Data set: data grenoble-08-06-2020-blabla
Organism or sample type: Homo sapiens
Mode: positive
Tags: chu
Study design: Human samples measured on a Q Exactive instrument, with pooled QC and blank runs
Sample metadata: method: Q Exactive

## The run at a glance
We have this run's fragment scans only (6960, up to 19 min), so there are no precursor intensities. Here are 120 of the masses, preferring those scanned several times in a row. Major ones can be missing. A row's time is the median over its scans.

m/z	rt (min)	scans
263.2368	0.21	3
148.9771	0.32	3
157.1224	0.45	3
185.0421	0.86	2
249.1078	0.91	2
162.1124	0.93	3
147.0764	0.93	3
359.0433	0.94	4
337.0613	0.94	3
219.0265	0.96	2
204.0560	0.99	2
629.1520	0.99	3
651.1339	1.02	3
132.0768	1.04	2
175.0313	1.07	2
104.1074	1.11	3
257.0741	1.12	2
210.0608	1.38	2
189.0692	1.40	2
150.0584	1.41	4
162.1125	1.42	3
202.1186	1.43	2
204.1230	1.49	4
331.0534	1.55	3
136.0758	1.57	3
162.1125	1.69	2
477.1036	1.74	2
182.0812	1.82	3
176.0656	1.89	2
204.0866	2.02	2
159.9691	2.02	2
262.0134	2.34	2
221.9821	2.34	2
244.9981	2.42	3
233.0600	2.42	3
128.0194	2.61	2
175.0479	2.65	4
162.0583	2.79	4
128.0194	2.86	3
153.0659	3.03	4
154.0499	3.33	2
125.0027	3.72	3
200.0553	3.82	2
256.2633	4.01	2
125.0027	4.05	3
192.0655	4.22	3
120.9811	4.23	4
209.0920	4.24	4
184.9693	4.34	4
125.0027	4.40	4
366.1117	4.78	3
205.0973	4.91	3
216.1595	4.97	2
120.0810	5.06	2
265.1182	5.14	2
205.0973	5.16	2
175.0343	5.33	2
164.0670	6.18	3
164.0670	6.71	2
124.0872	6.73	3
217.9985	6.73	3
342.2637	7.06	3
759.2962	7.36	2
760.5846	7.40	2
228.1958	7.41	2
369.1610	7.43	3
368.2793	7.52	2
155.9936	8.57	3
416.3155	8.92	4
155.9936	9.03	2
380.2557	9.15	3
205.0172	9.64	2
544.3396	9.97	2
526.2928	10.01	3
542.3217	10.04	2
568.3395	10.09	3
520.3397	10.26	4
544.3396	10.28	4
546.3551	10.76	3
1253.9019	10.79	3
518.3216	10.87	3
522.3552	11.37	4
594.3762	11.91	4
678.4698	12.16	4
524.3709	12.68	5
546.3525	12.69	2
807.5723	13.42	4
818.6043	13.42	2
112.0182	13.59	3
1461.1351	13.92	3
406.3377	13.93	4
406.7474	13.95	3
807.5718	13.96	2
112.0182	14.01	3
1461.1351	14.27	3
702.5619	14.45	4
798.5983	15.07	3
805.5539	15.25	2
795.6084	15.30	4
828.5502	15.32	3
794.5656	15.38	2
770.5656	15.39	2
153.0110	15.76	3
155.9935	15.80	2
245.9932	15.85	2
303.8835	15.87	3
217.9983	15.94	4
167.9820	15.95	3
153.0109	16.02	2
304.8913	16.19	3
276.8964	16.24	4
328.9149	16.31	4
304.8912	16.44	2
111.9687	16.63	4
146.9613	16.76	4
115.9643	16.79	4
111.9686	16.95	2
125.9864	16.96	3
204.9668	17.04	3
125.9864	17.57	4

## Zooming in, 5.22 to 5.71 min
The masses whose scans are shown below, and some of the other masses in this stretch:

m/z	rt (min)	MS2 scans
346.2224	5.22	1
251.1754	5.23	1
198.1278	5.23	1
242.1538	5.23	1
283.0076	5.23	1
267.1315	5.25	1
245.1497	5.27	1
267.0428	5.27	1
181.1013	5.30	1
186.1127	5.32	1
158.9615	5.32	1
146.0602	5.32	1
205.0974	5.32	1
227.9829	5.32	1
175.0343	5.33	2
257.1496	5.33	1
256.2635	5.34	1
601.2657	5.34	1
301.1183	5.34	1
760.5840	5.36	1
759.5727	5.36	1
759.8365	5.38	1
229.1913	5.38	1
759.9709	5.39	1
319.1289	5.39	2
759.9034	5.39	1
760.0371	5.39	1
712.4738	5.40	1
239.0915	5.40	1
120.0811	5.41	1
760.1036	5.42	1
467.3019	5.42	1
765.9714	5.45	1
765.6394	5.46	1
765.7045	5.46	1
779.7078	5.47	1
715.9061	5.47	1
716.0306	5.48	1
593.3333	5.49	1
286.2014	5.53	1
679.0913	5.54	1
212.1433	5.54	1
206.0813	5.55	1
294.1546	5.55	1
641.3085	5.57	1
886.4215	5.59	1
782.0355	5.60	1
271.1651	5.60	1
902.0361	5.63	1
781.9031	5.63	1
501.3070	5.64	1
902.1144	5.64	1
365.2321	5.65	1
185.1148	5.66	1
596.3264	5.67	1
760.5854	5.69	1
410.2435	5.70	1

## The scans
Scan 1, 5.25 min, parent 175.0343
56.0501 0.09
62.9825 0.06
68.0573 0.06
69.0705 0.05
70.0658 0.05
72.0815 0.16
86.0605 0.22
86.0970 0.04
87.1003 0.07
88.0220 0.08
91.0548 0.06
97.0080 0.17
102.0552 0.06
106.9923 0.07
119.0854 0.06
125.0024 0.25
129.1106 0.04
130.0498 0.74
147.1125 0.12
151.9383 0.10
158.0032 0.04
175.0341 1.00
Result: No annotation.

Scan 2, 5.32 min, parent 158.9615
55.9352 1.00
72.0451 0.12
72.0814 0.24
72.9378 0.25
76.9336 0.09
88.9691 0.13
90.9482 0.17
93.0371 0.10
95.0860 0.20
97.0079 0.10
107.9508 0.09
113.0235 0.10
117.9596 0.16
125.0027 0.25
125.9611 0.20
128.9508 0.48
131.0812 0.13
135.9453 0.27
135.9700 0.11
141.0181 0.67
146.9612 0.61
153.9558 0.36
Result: Reads as salt cluster ion. Confidence 0.97.

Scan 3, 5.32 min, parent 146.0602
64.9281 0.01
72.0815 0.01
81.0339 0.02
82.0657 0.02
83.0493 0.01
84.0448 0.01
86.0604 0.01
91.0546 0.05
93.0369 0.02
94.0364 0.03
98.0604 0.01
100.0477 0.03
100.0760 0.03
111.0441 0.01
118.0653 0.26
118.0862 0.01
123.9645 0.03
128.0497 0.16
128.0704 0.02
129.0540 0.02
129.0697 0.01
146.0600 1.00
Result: Composition C9H8NO+; not identified further. Possibly formed in the source. Confidence 1.00.
Peak assignments: 146.0600 C9H8NO+ precursor; 128.0497 C9H6N+ (loss of H2O); 118.0653 C8H8N+ (loss of CO); 91.0546 C7H7+ (loss of C2HNO); 81.0339 C5H5O+ (loss of C4H3N)

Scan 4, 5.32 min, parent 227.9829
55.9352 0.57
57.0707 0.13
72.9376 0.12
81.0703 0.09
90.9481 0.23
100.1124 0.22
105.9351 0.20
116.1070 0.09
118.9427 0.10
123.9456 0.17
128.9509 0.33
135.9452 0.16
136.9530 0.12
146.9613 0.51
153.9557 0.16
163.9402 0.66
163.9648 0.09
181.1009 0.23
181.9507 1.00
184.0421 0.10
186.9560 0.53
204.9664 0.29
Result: Reads as inorganic or metal-containing ion. Confidence 0.80.

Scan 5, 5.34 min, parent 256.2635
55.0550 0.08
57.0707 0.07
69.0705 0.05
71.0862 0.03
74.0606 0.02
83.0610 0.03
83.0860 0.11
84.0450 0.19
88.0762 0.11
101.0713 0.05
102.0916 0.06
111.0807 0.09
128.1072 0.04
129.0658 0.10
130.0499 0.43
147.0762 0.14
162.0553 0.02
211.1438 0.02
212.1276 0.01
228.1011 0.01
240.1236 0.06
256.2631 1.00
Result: Composition C16H34NO+; not identified further.

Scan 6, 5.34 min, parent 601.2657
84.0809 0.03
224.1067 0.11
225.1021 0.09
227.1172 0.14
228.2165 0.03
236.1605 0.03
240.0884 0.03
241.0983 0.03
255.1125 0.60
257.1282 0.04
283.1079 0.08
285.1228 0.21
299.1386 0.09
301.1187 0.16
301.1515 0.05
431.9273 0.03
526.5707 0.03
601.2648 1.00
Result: Ion C33H37N4O7+, likely [M+H]+ of C33H36N4O7; structure open.

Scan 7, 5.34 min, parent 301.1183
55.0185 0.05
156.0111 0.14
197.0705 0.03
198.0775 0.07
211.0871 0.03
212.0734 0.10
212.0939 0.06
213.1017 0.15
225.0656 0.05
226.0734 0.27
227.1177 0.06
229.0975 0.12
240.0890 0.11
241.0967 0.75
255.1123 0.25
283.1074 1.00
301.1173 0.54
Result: Formula candidates: C12H23NaO5P+ 0.22. By mass alone: 55.0185 C3H3O+.

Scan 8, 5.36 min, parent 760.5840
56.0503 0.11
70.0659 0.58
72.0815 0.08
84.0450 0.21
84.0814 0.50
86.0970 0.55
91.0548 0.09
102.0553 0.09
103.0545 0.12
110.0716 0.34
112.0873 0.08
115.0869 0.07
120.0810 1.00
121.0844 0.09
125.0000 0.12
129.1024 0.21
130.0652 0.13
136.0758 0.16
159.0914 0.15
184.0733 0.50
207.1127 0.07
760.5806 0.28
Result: Ion C42H83NO8P+, likely [M+H]+ of C42H82NO8P; structure open. Confidence 0.88. Class: Glycerophospholipids. This scan alone may not settle the call.
Peak assignments: 760.5806 C42H83NO8P+ precursor; 184.0733 C5H15NO4P+; 136.0758 C8H10NO+; 130.0652 C9H8N+; 125.0000 C2H6O4P+; 120.0810 C8H10N+; 103.0545 C8H7+; 102.0553 C4H8NO2+; 91.0548 C7H7+; 86.0970 C5H12N+; 84.0814 C5H10N+; 84.0450 C4H6NO+; 72.0815 C4H10N+; 70.0659 C4H8N+; 56.0503 C3H6N+

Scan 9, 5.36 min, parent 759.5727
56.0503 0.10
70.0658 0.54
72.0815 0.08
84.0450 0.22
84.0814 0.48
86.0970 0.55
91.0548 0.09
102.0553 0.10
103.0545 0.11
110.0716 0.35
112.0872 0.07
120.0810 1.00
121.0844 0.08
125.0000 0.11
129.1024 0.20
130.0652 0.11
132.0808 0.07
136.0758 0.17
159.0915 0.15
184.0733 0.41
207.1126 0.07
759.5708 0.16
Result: Best ion formula, uncertain: C42H81NO8P+. The selected precursor is its M+1 isotope peak. Confidence 0.65.

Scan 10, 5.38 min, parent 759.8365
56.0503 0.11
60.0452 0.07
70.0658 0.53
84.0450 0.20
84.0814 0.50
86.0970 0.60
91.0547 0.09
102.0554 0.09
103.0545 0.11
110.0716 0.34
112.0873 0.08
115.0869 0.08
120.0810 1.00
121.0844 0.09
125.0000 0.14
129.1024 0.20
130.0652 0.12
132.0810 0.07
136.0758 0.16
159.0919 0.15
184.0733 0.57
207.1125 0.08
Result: By mass alone: 159.0919 C10H11N2+, 136.0758 C8H10NO+, 132.0810 C9H10N+, 130.0652 C9H8N+, 129.1024 C6H13N2O+, 120.0810 C8H10N+, 115.0869 C5H11N2O+, 112.0873 C5H10N3+, 110.0716 C5H8N3+, 103.0545 C8H7+, 102.0554 C4H8NO2+, 91.0547 C7H7+, 86.0970 C5H12N+, 84.0814 C5H10N+, 84.0450 C4H6NO+, 70.0658 C4H8N+. Often a marker: 136.0758 (tyrosine immonium), 120.0810 (phenylalanine immonium), 110.0716 (histidine immonium); isomers are possible.

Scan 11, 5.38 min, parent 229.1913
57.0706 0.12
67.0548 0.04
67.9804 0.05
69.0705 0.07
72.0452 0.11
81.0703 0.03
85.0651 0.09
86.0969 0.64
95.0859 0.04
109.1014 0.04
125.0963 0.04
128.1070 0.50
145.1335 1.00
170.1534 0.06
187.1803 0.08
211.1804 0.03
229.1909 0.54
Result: Ion C12H25N2O2+, likely [M+H]+ of C12H24N2O2; structure open. Confidence 0.98.
Candidates for C12H24N2O2 [M+H]+, with the chance of each: 0.16 CCCCC(=O)NCCCCCNC(C)=O (in silico); 0.07 CC(=O)NCCCCCNC(=O)CC(C)C (in silico); 0.77 something else
Peak assignments: 229.1909 C12H25N2O2+ precursor; 187.1803 C10H23N2O+ (loss of C2H2O); 145.1335 C7H17N2O+ (loss of C5H8O); 128.1070 C7H14NO+; 95.0859 C7H11+; 86.0969 C5H12N+; 85.0651 C5H9O+; 72.0452 C3H6NO+; 69.0705 C5H9+; 57.0706 C4H9+

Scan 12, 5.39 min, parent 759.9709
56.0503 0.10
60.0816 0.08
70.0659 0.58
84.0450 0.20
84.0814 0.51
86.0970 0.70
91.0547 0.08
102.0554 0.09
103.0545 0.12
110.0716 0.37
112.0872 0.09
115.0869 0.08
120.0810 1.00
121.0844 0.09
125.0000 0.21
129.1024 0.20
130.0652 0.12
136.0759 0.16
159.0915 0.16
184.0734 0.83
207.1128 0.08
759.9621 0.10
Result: By mass alone: 136.0759 C8H10NO+, 130.0652 C9H8N+, 129.1024 C6H13N2O+, 120.0810 C8H10N+, 115.0869 C5H11N2O+, 112.0872 C5H10N3+, 110.0716 C5H8N3+, 103.0545 C8H7+, 102.0554 C4H8NO2+, 91.0547 C7H7+, 86.0970 C5H12N+, 84.0814 C5H10N+, 84.0450 C4H6NO+, 70.0659 C4H8N+. Often a marker: 136.0759 (tyrosine immonium), 120.0810 (phenylalanine immonium), 110.0716 (histidine immonium); isomers are possible.

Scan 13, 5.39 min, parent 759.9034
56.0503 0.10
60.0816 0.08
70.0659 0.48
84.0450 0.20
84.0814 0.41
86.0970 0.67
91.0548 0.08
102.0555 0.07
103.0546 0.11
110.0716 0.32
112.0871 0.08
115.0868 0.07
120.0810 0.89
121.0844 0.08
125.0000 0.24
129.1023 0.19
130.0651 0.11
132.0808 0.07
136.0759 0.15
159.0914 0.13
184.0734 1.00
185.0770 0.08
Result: By mass alone: 136.0759 C8H10NO+, 132.0808 C9H10N+, 130.0651 C9H8N+, 129.1023 C6H13N2O+, 120.0810 C8H10N+, 115.0868 C5H11N2O+, 112.0871 C5H10N3+, 110.0716 C5H8N3+, 103.0546 C8H7+, 102.0555 C4H8NO2+, 91.0548 C7H7+, 86.0970 C5H12N+, 84.0814 C5H10N+, 84.0450 C4H6NO+, 70.0659 C4H8N+. Often a marker: 136.0759 (tyrosine immonium), 120.0810 (phenylalanine immonium), 110.0716 (histidine immonium); isomers are possible.

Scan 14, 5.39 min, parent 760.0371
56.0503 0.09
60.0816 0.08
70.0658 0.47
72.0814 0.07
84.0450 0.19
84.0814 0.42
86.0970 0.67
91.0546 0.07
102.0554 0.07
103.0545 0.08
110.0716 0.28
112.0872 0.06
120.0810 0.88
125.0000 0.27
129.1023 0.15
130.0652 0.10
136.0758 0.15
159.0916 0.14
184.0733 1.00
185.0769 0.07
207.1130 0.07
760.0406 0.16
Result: By mass alone: 136.0758 C8H10NO+, 130.0652 C9H8N+, 129.1023 C6H13N2O+, 120.0810 C8H10N+, 112.0872 C5H10N3+, 110.0716 C5H8N3+, 103.0545 C8H7+, 102.0554 C4H8NO2+, 91.0546 C7H7+, 86.0970 C5H12N+, 84.0814 C5H10N+, 84.0450 C4H6NO+, 72.0814 C4H10N+, 70.0658 C4H8N+. Often a marker: 120.0810 (phenylalanine immonium), 110.0716 (histidine immonium), 84.0814 (lysine or pipecolate immonium); isomers are possible.

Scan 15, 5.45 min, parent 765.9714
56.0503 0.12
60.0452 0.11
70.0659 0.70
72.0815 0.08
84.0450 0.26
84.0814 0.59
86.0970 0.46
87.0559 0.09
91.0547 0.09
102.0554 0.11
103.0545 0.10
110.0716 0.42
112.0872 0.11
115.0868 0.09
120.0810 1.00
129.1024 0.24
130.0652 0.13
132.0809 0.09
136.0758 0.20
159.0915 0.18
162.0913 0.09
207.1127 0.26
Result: By mass alone: 136.0758 C8H10NO+, 132.0809 C9H10N+, 130.0652 C9H8N+, 129.1024 C6H13N2O+, 120.0810 C8H10N+, 115.0868 C5H11N2O+, 112.0872 C5H10N3+, 110.0716 C5H8N3+, 103.0545 C8H7+, 102.0554 C4H8NO2+, 91.0547 C7H7+, 87.0559 C3H7N2O+, 86.0970 C5H12N+, 84.0814 C5H10N+, 84.0450 C4H6NO+, 72.0815 C4H10N+, 70.0659 C4H8N+. Often a marker: 136.0758 (tyrosine immonium), 120.0810 (phenylalanine immonium), 110.0716 (histidine immonium); isomers are possible.

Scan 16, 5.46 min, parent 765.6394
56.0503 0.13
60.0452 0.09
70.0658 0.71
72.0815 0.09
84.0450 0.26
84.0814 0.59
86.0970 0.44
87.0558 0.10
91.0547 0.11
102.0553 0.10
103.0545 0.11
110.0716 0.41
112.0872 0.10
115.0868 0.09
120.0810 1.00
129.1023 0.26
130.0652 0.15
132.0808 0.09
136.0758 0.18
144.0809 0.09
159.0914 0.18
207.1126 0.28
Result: By mass alone: 144.0809 C10H10N+, 136.0758 C8H10NO+, 132.0808 C9H10N+, 130.0652 C9H8N+, 129.1023 C6H13N2O+, 120.0810 C8H10N+, 115.0868 C5H11N2O+, 112.0872 C5H10N3+, 110.0716 C5H8N3+, 103.0545 C8H7+, 102.0553 C4H8NO2+, 91.0547 C7H7+, 87.0558 C3H7N2O+, 86.0970 C5H12N+, 84.0814 C5H10N+, 84.0450 C4H6NO+, 72.0815 C4H10N+, 70.0658 C4H8N+. Often a marker: 136.0758 (tyrosine immonium), 130.0652 (indole methylene), 120.0810 (phenylalanine immonium); isomers are possible.

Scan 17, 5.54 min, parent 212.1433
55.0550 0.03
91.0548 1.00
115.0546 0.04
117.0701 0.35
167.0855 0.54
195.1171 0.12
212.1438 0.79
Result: Composition C15H18N+; not identified further. Confidence 1.00.
Peak assignments: 212.1438 C15H18N+ precursor; 195.1171 C15H15+ (loss of NH3); 167.0855 C13H11+ (loss of C2H7N); 117.0701 C9H9+ (loss of C6H9N); 91.0548 C7H7+

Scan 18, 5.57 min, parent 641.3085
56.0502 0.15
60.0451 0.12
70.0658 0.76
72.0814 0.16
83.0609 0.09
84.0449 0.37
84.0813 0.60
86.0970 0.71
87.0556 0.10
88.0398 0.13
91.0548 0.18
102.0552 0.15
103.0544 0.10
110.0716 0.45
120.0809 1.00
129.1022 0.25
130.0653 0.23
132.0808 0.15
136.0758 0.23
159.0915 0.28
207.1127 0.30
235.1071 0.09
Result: Best ion formula, uncertain: C35H41N6O6+. Confidence 0.54.
Peak assignments: 207.1127 C11H15N2O2+; 159.0915 C10H11N2+; 136.0758 C8H10NO+; 132.0808 C9H10N+; 130.0653 C9H8N+; 129.1022 C6H13N2O+; 120.0809 C8H10N+; 110.0716 C5H8N3+; 103.0544 C8H7+; 102.0552 C4H8NO2+; 91.0548 C7H7+; 88.0398 C3H6NO2+; 87.0556 C3H7N2O+; 86.0970 C5H12N+; 84.0813 C5H10N+; 84.0449 C4H6NO+; 83.0609 C4H7N2+; 72.0814 C4H10N+; 70.0658 C4H8N+; 60.0451 C2H6NO+; 56.0502 C3H6N+

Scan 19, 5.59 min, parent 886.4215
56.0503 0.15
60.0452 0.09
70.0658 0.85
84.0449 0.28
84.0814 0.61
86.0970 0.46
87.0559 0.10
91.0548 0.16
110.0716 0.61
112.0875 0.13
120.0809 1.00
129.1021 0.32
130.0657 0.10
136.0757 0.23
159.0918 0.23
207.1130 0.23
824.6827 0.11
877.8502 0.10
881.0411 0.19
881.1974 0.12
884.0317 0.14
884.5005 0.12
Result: By mass alone: 159.0918 C10H11N2+, 136.0757 C8H10NO+, 130.0657 C9H8N+, 120.0809 C8H10N+, 112.0875 C5H10N3+, 110.0716 C5H8N3+, 91.0548 C7H7+, 87.0559 C3H7N2O+, 86.0970 C5H12N+, 84.0814 C5H10N+, 84.0449 C4H6NO+, 70.0658 C4H8N+. Often a marker: 159.0918 (tryptophan immonium), 136.0757 (tyrosine immonium), 120.0809 (phenylalanine immonium); isomers are possible.

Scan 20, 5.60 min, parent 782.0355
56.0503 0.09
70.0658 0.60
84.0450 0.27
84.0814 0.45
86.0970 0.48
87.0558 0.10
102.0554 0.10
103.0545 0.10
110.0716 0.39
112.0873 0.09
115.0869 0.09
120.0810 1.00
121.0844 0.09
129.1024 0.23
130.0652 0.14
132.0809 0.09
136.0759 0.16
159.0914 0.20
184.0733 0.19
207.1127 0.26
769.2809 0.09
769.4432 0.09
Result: By mass alone: 136.0759 C8H10NO+, 132.0809 C9H10N+, 130.0652 C9H8N+, 129.1024 C6H13N2O+, 120.0810 C8H10N+, 115.0869 C5H11N2O+, 112.0873 C5H10N3+, 110.0716 C5H8N3+, 103.0545 C8H7+, 102.0554 C4H8NO2+, 87.0558 C3H7N2O+, 86.0970 C5H12N+, 84.0814 C5H10N+, 84.0450 C4H6NO+, 70.0658 C4H8N+. Often a marker: 136.0759 (tyrosine immonium), 120.0810 (phenylalanine immonium), 110.0716 (histidine immonium); isomers are possible.

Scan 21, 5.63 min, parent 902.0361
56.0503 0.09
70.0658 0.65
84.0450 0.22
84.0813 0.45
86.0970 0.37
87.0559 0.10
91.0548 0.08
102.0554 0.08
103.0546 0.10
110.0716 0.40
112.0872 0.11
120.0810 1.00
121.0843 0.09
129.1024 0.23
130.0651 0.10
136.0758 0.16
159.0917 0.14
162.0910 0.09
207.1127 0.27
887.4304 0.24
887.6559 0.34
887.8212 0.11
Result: By mass alone: 136.0758 C8H10NO+, 130.0651 C9H8N+, 129.1024 C6H13N2O+, 120.0810 C8H10N+, 112.0872 C5H10N3+, 110.0716 C5H8N3+, 103.0546 C8H7+, 102.0554 C4H8NO2+, 91.0548 C7H7+, 87.0559 C3H7N2O+, 86.0970 C5H12N+, 84.0813 C5H10N+, 84.0450 C4H6NO+, 70.0658 C4H8N+. Often a marker: 136.0758 (tyrosine immonium), 120.0810 (phenylalanine immonium), 110.0716 (histidine immonium); isomers are possible.

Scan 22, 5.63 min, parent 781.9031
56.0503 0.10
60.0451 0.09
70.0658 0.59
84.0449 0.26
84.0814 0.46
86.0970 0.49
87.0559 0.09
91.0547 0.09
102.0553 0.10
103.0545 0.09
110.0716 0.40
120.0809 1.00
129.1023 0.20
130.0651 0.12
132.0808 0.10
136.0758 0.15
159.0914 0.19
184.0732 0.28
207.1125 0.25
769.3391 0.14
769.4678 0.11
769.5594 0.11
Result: By mass alone: 136.0758 C8H10NO+, 132.0808 C9H10N+, 130.0651 C9H8N+, 129.1023 C6H13N2O+, 120.0809 C8H10N+, 110.0716 C5H8N3+, 103.0545 C8H7+, 102.0553 C4H8NO2+, 91.0547 C7H7+, 87.0559 C3H7N2O+, 86.0970 C5H12N+, 84.0814 C5H10N+, 84.0449 C4H6NO+, 70.0658 C4H8N+, 60.0451 C2H6NO+. Often a marker: 136.0758 (tyrosine immonium), 120.0809 (phenylalanine immonium), 110.0716 (histidine immonium); isomers are possible.

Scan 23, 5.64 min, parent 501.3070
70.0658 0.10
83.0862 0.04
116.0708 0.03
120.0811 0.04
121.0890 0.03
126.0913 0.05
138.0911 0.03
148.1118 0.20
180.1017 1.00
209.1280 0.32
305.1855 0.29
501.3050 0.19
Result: By mass alone: 126.0913 C7H12NO+, 70.0658 C4H8N+.

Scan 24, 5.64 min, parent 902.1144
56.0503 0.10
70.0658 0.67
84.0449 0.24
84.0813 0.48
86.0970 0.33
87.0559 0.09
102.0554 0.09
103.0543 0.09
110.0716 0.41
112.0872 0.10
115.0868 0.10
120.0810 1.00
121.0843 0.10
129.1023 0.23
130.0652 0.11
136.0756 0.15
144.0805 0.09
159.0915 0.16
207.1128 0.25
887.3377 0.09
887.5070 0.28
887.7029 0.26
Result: By mass alone: 130.0652 C9H8N+, 129.1023 C6H13N2O+, 120.0810 C8H10N+, 115.0868 C5H11N2O+, 112.0872 C5H10N3+, 110.0716 C5H8N3+, 103.0543 C8H7+, 102.0554 C4H8NO2+, 87.0559 C3H7N2O+, 86.0970 C5H12N+, 84.0813 C5H10N+, 84.0449 C4H6NO+, 70.0658 C4H8N+. Often a marker: 120.0810 (phenylalanine immonium), 110.0716 (histidine immonium), 86.0970 (leucine or isoleucine immonium); isomers are possible.

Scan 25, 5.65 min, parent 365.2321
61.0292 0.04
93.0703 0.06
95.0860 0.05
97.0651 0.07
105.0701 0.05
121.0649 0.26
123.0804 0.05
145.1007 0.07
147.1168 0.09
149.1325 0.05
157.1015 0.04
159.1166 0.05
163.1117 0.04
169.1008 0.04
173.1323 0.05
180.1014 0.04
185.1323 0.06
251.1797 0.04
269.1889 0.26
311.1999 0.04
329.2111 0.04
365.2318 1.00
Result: Ion C21H33O5+, likely [M+H]+ of C21H32O5; structure open. Confidence 0.97. Class: Steroids and steroid derivatives.
Candidates for C21H32O5 [M+H]+, with the chance of each: 0.46 20alpha-Dihydrocortisol, CC12CCC(=O)C=C1CCC1C2C(O)CC2(C)C1CCC2(O)C(O)CO; 0.08 CC12C(=CC(=O)CC1O)CCC1C2CCC2(C)C1CCC2(O)C(O)CO; 0.46 something else
Peak assignments: 365.2318 C21H33O5+ precursor; 251.1797 C19H23+; 185.1323 C14H17+; 173.1323 C13H17+; 169.1008 C13H13+; 163.1117 C11H15O+; 159.1166 C12H15+; 157.1015 C12H13+; 149.1325 C11H17+; 147.1168 C11H15+; 145.1007 C11H13+; 123.0804 C8H11O+; 121.0649 C8H9O+; 105.0701 C8H9+; 97.0651 C6H9O+; 95.0860 C7H11+; 93.0703 C7H9+; 61.0292 C2H5O2+

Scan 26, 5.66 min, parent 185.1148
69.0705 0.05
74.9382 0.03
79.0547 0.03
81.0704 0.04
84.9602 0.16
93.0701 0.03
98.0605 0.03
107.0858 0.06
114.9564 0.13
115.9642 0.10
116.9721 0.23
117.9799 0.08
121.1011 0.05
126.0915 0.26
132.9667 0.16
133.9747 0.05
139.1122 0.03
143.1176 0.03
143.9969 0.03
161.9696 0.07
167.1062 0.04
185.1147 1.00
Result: Reads as inorganic or metal-containing ion. This scan alone may not settle the call. Confidence 0.78.

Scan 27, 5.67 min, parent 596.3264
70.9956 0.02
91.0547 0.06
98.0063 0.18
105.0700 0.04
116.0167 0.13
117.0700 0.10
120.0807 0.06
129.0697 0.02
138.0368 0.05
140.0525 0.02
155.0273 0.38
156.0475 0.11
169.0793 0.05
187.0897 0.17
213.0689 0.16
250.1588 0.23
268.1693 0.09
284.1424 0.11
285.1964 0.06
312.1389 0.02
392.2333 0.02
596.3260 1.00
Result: [M+H]+ of C32H45N5O4S; best candidate, uncertain: CC(C)C(NC(=O)N(C)Cc1csc(C(C)(C)O)n1)C(=O)NC(Cc1ccccc1)CC(O)C(N)Cc1ccccc1. Confidence 0.51.
Candidates for C32H45N5O4S [M+H]+, with the chance of each: 0.51 CC(C)C(NC(=O)N(C)Cc1csc(C(C)(C)O)n1)C(=O)NC(Cc1ccccc1)CC(O)C(N)Cc1ccccc1; 0.04 CC(C)C1=NC(CN(C)C(=O)NC(C(=O)NC(Cc2ccccc2)CC(O)C(N)Cc2ccccc2)C(C)C)=CS1=O; 0.03 CC(C)c1scc(CN(C)C(=O)NC(C(=O)NC(Cc2ccccc2)CC(O)C(N)Cc2ccccc2)C(C)C)[n+]1[O-]; 0.42 something else
Peak assignments: 596.3260 C32H46N5O4S+ precursor; 285.1964 C18H25N2O+; 284.1424 C18H20O3+•; 268.1693 C10H26N3O3S+; 250.1588 C10H24N3O2S+; 213.0689 C7H11N5OS+•; 187.0897 C8H15N2OS+; 169.0793 C8H13N2S+; 156.0475 C7H10NOS+; 155.0273 C6H7N2OS+; 140.0525 C7H10NS+; 138.0368 C7H8NS+; 129.0697 C10H9+; 120.0807 C8H10N+; 117.0700 C9H9+; 116.0167 C4H6NOS+; 105.0700 C8H9+; 98.0063 C4H4NS+; 91.0547 C7H7+; 70.9956 C3H3S+

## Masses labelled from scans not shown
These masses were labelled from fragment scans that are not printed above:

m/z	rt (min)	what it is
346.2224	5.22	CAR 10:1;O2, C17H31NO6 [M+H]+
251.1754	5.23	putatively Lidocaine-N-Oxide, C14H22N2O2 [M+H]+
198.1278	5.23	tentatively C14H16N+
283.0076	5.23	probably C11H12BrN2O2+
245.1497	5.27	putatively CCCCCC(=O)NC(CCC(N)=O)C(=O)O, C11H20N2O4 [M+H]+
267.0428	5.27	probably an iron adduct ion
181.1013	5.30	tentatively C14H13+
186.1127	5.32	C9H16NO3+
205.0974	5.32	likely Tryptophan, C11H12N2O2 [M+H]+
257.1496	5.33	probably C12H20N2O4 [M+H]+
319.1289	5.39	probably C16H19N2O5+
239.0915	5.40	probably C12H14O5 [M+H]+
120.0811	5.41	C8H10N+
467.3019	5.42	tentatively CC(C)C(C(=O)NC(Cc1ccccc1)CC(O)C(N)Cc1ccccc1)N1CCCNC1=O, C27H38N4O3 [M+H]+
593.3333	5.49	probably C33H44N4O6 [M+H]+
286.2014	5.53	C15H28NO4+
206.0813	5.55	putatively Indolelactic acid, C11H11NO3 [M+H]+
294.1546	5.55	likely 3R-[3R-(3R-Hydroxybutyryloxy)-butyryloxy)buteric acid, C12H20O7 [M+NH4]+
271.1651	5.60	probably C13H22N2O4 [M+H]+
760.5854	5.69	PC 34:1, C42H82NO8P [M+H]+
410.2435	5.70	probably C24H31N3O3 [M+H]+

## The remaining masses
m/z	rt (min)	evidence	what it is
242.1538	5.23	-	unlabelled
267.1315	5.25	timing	probably [M+Na]+ of the molecule that gives 245.1497 (putatively CCCCCC(=O)NC(CCC(N)=O)C(=O)O)
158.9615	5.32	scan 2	probably a salt cluster ion
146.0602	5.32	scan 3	C9H8NO+
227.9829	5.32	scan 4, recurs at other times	probably an inorganic or metal-containing ion (perhaps background, or a peak's tail)
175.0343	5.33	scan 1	unlabelled
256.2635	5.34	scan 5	probably C16H34NO+
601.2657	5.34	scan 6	probably C33H36N4O7 [M+H]+
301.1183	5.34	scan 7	unlabelled
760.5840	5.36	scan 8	probably C42H82NO8P [M+H]+
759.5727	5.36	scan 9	perhaps an isotope peak of C42H81NO8P+
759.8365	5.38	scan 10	unlabelled
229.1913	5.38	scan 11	probably C12H24N2O2 [M+H]+
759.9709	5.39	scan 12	unlabelled
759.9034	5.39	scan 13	unlabelled
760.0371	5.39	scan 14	unlabelled
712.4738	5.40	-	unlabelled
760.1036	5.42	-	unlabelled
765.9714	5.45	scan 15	unlabelled
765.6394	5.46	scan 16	unlabelled
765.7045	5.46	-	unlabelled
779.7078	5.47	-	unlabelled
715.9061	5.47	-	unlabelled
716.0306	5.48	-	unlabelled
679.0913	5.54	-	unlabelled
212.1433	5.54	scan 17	C15H18N+
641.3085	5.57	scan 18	tentatively C35H41N6O6+
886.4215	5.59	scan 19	unlabelled
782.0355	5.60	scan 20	unlabelled
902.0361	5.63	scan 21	unlabelled
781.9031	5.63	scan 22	unlabelled
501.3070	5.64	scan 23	unlabelled
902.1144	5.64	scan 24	unlabelled
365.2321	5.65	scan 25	probably C21H32O5 [M+H]+
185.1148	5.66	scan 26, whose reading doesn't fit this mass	unlabelled
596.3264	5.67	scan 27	tentatively CC(C)C(NC(=O)N(C)Cc1csc(C(C)(C)O)n1)C(=O)NC(Cc1ccccc1)CC(O)C(N)Cc1ccccc1, C32H45N5O4S [M+H]+

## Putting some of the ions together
- At 5.27 min, 2 masses probably come from one molecule, putatively CCCCCC(=O)NC(CCC(N)=O)C(=O)O (C11H20N2O4): 245.1497 [M+H]+ and 267.1315 [M+Na]+.